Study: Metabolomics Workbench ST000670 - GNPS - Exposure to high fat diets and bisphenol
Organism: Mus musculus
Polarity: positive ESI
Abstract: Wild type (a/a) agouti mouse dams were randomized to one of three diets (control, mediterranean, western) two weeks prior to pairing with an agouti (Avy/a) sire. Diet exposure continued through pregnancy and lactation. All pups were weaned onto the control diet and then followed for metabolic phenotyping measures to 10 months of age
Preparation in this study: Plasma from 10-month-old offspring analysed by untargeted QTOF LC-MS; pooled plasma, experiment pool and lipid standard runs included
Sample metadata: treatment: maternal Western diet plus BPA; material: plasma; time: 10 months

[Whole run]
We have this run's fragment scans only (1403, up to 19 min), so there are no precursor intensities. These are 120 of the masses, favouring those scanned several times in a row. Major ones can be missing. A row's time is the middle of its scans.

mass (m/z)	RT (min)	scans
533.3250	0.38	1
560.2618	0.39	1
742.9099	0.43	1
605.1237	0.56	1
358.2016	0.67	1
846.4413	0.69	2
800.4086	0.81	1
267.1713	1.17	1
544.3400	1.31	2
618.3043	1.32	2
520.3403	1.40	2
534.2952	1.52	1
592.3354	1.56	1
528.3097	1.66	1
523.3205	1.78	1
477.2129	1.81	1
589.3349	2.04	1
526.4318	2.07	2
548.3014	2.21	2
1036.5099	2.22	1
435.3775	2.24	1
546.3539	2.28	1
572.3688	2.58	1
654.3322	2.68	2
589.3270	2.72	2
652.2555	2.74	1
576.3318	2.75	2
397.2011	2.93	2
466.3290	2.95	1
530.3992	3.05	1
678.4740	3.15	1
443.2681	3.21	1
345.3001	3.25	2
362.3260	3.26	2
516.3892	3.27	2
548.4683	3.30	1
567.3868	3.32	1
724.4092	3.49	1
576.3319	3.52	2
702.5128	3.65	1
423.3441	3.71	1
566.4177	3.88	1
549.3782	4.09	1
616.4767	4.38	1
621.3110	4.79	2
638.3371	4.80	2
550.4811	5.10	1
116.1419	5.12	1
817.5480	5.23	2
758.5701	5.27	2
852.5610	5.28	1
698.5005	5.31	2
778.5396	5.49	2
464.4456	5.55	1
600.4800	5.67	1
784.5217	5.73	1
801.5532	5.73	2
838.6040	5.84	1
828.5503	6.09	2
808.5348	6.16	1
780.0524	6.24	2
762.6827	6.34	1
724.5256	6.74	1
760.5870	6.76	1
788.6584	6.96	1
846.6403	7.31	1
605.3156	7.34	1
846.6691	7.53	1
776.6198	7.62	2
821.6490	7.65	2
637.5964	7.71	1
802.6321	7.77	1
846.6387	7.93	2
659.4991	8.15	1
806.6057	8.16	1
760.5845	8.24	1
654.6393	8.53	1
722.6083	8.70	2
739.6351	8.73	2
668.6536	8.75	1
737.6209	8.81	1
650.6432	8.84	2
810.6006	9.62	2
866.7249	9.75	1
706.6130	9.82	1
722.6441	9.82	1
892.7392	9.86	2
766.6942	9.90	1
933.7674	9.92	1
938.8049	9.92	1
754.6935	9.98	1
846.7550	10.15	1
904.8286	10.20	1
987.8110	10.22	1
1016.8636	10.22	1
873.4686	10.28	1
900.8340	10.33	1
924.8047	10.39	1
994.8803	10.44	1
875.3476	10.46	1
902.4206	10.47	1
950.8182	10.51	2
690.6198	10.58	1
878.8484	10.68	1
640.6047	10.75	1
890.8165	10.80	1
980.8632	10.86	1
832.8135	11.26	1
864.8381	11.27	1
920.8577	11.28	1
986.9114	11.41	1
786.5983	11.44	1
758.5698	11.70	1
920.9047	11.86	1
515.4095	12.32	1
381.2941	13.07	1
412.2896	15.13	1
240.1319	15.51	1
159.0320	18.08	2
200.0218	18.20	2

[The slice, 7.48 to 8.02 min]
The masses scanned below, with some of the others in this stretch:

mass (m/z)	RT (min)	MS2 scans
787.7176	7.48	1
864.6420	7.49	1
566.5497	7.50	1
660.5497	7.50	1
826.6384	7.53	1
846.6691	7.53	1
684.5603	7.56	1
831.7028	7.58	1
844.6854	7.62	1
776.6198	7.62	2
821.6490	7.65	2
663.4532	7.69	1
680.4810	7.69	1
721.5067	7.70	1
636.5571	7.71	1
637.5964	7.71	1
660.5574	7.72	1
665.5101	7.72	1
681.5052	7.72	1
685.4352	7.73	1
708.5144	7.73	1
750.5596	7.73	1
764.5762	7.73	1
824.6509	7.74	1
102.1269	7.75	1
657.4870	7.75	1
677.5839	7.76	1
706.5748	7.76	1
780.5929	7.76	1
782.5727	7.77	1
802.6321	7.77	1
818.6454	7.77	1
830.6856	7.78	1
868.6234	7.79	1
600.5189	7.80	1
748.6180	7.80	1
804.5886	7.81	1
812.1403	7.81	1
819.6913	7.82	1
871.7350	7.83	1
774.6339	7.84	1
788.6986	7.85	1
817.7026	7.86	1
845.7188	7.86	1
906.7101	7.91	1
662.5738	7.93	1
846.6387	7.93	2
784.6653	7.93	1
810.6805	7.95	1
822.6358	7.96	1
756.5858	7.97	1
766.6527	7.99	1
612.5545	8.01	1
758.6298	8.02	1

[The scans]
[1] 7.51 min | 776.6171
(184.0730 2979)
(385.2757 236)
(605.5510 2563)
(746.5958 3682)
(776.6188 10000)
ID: phosphatidylcholine; PC 35:0; C43H86NO8P; [M+H]+.
Peak assignments: 776.6188 = precursor; 605.5510 = C39H73O4+; 385.2757 = C25H37O3+; 184.0730 = C5H15NO4P+

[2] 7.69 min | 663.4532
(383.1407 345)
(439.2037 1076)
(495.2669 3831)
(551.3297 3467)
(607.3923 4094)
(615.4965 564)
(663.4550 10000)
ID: Tris(2,4-di-tert-butylphenyl)phosphate, C42H63O4P, [M+H]+, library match (level 2). SMILES CC(C)(C)c1ccc(OP(=O)(Oc2ccc(C(C)(C)C)cc2C(C)(C)C)Oc2ccc(C(C)(C)C)cc2C(C)(C)C)c(C(C)(C)C)c1.
Peak assignments: 663.4550 = precursor; 607.3923 = C38H56O4P+ (loss of C4H8); 551.3297 = C34H48O4P+; 495.2669 = C30H40O4P+; 439.2037 = C26H32O4P+; 383.1407 = C22H24O4P+

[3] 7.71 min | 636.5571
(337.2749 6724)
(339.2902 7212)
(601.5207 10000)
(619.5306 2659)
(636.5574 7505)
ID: Fragments are those of a diacylglycerol. Mass fits DG 18:1_18:2, C39H70O5, as [M+NH4]+.
Peak assignments: 636.5574 = precursor; 619.5306 = C39H71O5+ (loss of NH3); 601.5207 = C39H69O4+ (loss of H2O + NH3); 339.2902 = C21H39O3+; 337.2749 = C21H37O3+

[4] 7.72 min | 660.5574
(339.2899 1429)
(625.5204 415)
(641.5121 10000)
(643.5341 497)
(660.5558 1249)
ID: Composition C41H74NO5+; not identified further. Much of the strong signal is not assigned to this ion.

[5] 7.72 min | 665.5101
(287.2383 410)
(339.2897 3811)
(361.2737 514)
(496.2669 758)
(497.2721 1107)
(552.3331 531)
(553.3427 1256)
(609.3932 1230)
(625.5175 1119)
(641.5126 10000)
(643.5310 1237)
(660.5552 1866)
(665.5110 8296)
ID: Composition C41H70NaO5+; not identified further. This ion alone may not settle the call.

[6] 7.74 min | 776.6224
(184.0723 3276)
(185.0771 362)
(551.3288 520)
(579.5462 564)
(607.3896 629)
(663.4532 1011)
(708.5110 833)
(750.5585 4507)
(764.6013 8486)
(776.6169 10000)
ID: Tentative composition C43H87NO8P+. This scan alone may not settle the call. Much of the strong signal is not assigned to this ion.

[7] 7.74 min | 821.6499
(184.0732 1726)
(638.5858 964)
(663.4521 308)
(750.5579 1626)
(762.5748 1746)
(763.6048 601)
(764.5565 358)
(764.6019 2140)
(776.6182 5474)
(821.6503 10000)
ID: Likely the lipid SM 41:2;O2 (C46H91N2O6P, [M+Na]+). This scan alone may not settle the call. Estimated probability 0.86.
Peak assignments: 821.6503 = precursor; 763.6048 = C43H85N2NaO5P+ (loss of C3H6O); 762.5748 = C43H82NNaO6P+ (loss of C3H9N)

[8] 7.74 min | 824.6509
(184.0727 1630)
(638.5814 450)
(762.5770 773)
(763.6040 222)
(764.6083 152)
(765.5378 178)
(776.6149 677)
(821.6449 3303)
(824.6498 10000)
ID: Tentative composition C48H91NO7P+. This scan alone may not settle the call.

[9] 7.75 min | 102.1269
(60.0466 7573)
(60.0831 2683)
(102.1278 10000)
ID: Tentative composition C6H16N+.

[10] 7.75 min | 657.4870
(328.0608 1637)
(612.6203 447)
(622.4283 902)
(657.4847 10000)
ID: Elutes with scan 3, and the two masses fit one molecule, C39H70O5, as [M+NH4]+ there and [M+K]+ here. That would make the ion C39H70KO5+.

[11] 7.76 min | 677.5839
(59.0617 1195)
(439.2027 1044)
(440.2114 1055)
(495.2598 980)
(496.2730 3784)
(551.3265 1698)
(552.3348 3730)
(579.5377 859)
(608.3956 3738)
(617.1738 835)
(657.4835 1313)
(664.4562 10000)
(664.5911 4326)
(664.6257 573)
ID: Tentative composition C41H77N2O5+. This ion alone may not settle the call. Much of the strong signal is not assigned to this ion.

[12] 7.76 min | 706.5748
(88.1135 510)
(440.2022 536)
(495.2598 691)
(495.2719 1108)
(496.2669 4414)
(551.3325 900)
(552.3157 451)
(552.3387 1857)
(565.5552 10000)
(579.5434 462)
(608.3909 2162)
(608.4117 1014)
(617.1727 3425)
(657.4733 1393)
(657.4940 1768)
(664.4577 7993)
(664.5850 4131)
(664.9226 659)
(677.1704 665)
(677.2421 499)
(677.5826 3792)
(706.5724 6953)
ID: Tentative composition C39H81NO7P+. Much of the strong signal is not assigned to this ion.

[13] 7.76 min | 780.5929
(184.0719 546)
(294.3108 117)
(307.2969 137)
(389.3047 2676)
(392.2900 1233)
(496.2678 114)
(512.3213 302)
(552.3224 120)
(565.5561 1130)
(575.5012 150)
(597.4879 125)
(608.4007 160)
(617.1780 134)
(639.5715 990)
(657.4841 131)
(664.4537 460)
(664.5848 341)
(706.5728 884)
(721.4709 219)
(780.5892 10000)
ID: Composition C45H83NO7P+; not identified further. Estimated probability 0.98. Class: Glycerophospholipids.
Peak assignments: 780.5892 = precursor; 657.4841 = C37H70O7P+; 639.5715 = C43H75O3+; 575.5012 = C37H67O4+; 565.5561 = C37H73O3+; 392.2900 = C20H43NO4P+; 389.3047 = C25H41O3+

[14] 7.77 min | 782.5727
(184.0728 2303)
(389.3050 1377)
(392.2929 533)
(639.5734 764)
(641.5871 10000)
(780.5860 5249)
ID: Lipid PC 36:4 (C44H80NO8P, [M+H]+); chains and positions are not fixed. Estimated probability 0.91.
Peak assignments: 641.5871 = C43H77O3+; 639.5734 = C43H75O3+; 389.3050 = C25H41O3+; 184.0728 = C5H15NO4P+

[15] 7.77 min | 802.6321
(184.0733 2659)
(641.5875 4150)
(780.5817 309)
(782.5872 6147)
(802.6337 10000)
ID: Composition C45H89NO8P+; not identified further. Estimated probability 0.92.
Peak assignments: 802.6337 = precursor; 641.5875 = C43H77O3+; 184.0733 = C5H15NO4P+

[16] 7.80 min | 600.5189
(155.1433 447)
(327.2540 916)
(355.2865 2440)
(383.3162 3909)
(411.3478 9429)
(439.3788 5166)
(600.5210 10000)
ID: triacylglycerol; TG 32:0; C35H66O6; [M+NH4]+.
Peak assignments: 600.5210 = precursor; 439.3788 = C27H51O4+; 411.3478 = C25H47O4+; 383.3162 = C23H43O4+; 355.2865 = C21H39O4+; 327.2540 = C19H35O4+; 155.1433 = C10H19O+

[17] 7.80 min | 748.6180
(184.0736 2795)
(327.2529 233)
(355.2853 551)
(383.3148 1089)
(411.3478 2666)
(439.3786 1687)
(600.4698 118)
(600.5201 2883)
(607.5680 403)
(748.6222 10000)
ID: [M+H]+ of PC O-34:0, C42H86NO7P (rule-based lipid annotation). Sum composition; the individual chains are not resolved.
Peak assignments: 748.6222 = precursor; 607.5680 = C39H75O4+; 439.3786 = C27H51O4+; 411.3478 = C25H47O4+; 383.3148 = C23H43O4+; 355.2853 = C21H39O4+; 327.2529 = C19H35O4+; 184.0736 = C5H15NO4P+

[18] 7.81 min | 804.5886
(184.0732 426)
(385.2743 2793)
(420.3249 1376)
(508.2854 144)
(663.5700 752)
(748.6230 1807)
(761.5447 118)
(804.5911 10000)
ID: Composition C47H83NO7P+; not identified further. Estimated probability 0.95.
Peak assignments: 804.5911 = precursor; 761.5447 = C45H78O7P+ (loss of C2H5N); 508.2854 = C27H43NO6P+; 184.0732 = C5H15NO4P+

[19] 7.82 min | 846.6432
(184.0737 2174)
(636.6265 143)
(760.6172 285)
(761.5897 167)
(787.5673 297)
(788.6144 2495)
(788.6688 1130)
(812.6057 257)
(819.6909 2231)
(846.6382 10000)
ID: Ion C50H89NO7P+, likely [M+H]+ of C50H88NO7P; structure open. This scan alone may not settle the call. Estimated probability 0.70.
Peak assignments: 846.6382 = precursor; 812.6057 = C50H85O6P+•; 788.6144 = C48H85O6P+•; 787.5673 = C47H80O7P+ (loss of C3H9N); 761.5897 = C46H82O6P+ (loss of C4H7NO); 636.6265 = C41H82NO3+; 184.0737 = C5H15NO4P+

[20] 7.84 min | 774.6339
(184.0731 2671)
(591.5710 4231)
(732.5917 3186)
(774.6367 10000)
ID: Likely the lipid PC O-36:1 (C44H88NO7P, [M+H]+). Estimated probability 0.83.
Peak assignments: 774.6367 = precursor; 732.5917 = C41H83NO7P+ (loss of C3H6); 591.5710 = C39H75O3+; 184.0731 = C5H15NO4P+

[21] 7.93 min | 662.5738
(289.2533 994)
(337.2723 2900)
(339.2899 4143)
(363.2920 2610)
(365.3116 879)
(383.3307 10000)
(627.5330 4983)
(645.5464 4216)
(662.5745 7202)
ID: Composition C41H76NO5+; not identified further. Estimated probability 0.99. Class: Glycerolipids.
Peak assignments: 662.5745 = precursor; 645.5464 = C41H73O5+ (loss of NH3); 627.5330 = C41H71O4+ (loss of H2O + NH3); 339.2899 = C21H39O3+; 337.2723 = C21H37O3+; 289.2533 = C20H33O+

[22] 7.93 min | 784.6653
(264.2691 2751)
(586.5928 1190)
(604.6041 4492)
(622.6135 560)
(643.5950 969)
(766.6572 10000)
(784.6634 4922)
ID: Ion C46H90NO8+, likely [M+H]+ of C46H89NO8; structure open. Estimated probability 1.00. Class: Sphingolipids.
Peak assignments: 784.6634 = precursor; 766.6572 = C46H88NO7+ (loss of H2O); 622.6135 = C40H80NO3+; 604.6041 = C40H78NO2+; 586.5928 = C40H76NO+; 264.2691 = C18H34N+

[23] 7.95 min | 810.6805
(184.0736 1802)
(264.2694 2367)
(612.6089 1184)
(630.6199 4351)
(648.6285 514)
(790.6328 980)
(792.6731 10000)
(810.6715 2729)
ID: Composition C48H92NO8+; not identified further. Estimated probability 1.00. Class: Sphingolipids.
Peak assignments: 792.6731 = C48H90NO7+ (loss of H2O); 648.6285 = C42H82NO3+; 630.6199 = C42H80NO2+; 612.6089 = C42H78NO+; 264.2694 = C18H34N+

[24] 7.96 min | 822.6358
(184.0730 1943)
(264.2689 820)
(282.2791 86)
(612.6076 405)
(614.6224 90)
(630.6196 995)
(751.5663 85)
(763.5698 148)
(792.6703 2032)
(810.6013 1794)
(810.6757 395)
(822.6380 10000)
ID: Composition C48H89NO7P+; not identified further.

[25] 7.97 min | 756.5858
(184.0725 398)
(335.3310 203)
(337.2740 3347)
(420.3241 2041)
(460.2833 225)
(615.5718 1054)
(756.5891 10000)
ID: Composition C43H83NO7P+; not identified further. Estimated probability 1.00. Class: Glycerophospholipids.
Peak assignments: 756.5891 = precursor; 615.5718 = C41H75O3+; 460.2833 = C23H43NO6P+; 420.3241 = C22H47NO4P+; 337.2740 = C21H37O3+; 335.3310 = C23H43O+; 184.0725 = C5H15NO4P+

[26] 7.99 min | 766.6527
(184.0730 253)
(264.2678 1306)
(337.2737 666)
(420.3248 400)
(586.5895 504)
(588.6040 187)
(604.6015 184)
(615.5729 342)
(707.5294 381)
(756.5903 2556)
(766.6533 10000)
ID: Comes out with scan 22, and together they fit one molecule, C46H89NO8, as [M+H]+ there and [M+H-H2O]+ here. The ion is then C46H88NO7+.
Peak assignments: 766.6533 = precursor; 615.5729 = C41H75O3+; 604.6015 = C40H78NO2+; 588.6040 = C40H78NO+; 586.5895 = C40H76NO+; 420.3248 = C29H42NO+; 337.2737 = C21H37O3+; 264.2678 = C18H34N+

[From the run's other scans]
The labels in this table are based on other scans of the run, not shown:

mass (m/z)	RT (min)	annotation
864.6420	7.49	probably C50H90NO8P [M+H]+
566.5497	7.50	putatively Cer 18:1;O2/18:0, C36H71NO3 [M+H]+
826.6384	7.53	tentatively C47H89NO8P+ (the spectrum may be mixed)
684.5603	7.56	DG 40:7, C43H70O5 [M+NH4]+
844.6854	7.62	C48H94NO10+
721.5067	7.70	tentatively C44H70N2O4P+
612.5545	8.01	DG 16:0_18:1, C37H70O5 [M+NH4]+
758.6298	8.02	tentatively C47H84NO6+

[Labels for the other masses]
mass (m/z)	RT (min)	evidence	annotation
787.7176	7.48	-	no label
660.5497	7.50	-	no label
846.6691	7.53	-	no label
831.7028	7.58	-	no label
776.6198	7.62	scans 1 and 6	PC 35:0, C43H86NO8P [M+H]+
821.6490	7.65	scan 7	likely SM 41:2;O2, C46H91N2O6P [M+Na]+
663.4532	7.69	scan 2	putatively Tris(2,4-di-tert-butylphenyl)phosphate, C42H63O4P [M+H]+, usually a lab contaminant
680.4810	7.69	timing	probably [M+NH4]+ of the molecule that gives 663.4532 (putatively Tris(2,4-di-tert-butylphenyl)phosphate), usually a lab contaminant
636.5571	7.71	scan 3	DG 18:1_18:2, C39H70O5 [M+NH4]+
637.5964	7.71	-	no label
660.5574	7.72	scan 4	probably C41H74NO5+ (the spectrum may be mixed)
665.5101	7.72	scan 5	probably C41H70NaO5+
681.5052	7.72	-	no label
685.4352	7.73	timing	probably [M+Na]+ of the molecule that gives 663.4532 (putatively Tris(2,4-di-tert-butylphenyl)phosphate), usually a lab contaminant
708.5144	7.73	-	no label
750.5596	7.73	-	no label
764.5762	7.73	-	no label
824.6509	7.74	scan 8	tentatively C48H91NO7P+
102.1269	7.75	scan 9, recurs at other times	tentatively C6H16N+ (perhaps background, or a peak's tail)
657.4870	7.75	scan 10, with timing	probably [M+K]+ of the molecule that gives 636.5571 (DG 18:1_18:2)
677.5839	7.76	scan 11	tentatively C41H77N2O5+ (the spectrum may be mixed)
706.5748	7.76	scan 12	tentatively C39H81NO7P+ (the spectrum may be mixed)
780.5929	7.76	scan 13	C45H83NO7P+
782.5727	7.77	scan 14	PC 36:4, C44H80NO8P [M+H]+
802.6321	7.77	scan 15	C45H89NO8P+
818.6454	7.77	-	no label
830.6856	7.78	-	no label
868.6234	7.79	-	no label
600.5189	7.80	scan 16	TG 32:0, C35H66O6 [M+NH4]+
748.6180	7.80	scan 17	PC O-34:0, C42H86NO7P [M+H]+
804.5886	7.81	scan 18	C47H83NO7P+
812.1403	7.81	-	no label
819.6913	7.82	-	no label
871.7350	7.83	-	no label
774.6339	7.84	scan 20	likely PC O-36:1, C44H88NO7P [M+H]+
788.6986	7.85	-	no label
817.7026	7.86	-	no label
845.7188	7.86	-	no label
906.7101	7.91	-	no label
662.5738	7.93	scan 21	C41H76NO5+
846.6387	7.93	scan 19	probably C50H88NO7P [M+H]+
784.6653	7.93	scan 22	probably C46H89NO8 [M+H]+
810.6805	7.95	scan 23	C48H92NO8+
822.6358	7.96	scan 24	probably C48H89NO7P+
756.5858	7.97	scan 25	C43H83NO7P+
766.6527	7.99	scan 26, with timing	probably [M+H-H2O]+ of the molecule that gives 784.6653 (C46H89NO8)

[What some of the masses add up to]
- At 7.69 min, 3 masses probably come from one molecule, putatively Tris(2,4-di-tert-butylphenyl)phosphate (C42H63O4P), usually a lab contaminant: 663.4532 [M+H]+, 685.4352 [M+Na]+ and 680.4810 [M+NH4]+.
- At 7.71 min, 2 masses probably come from one molecule, DG 18:1_18:2 (C39H70O5): 636.5571 [M+NH4]+ and 657.4870 [M+K]+.
- At 7.93 min, 2 masses probably come from one molecule, C46H89NO8: 784.6653 [M+H]+ and 766.6527 [M+H-H2O]+.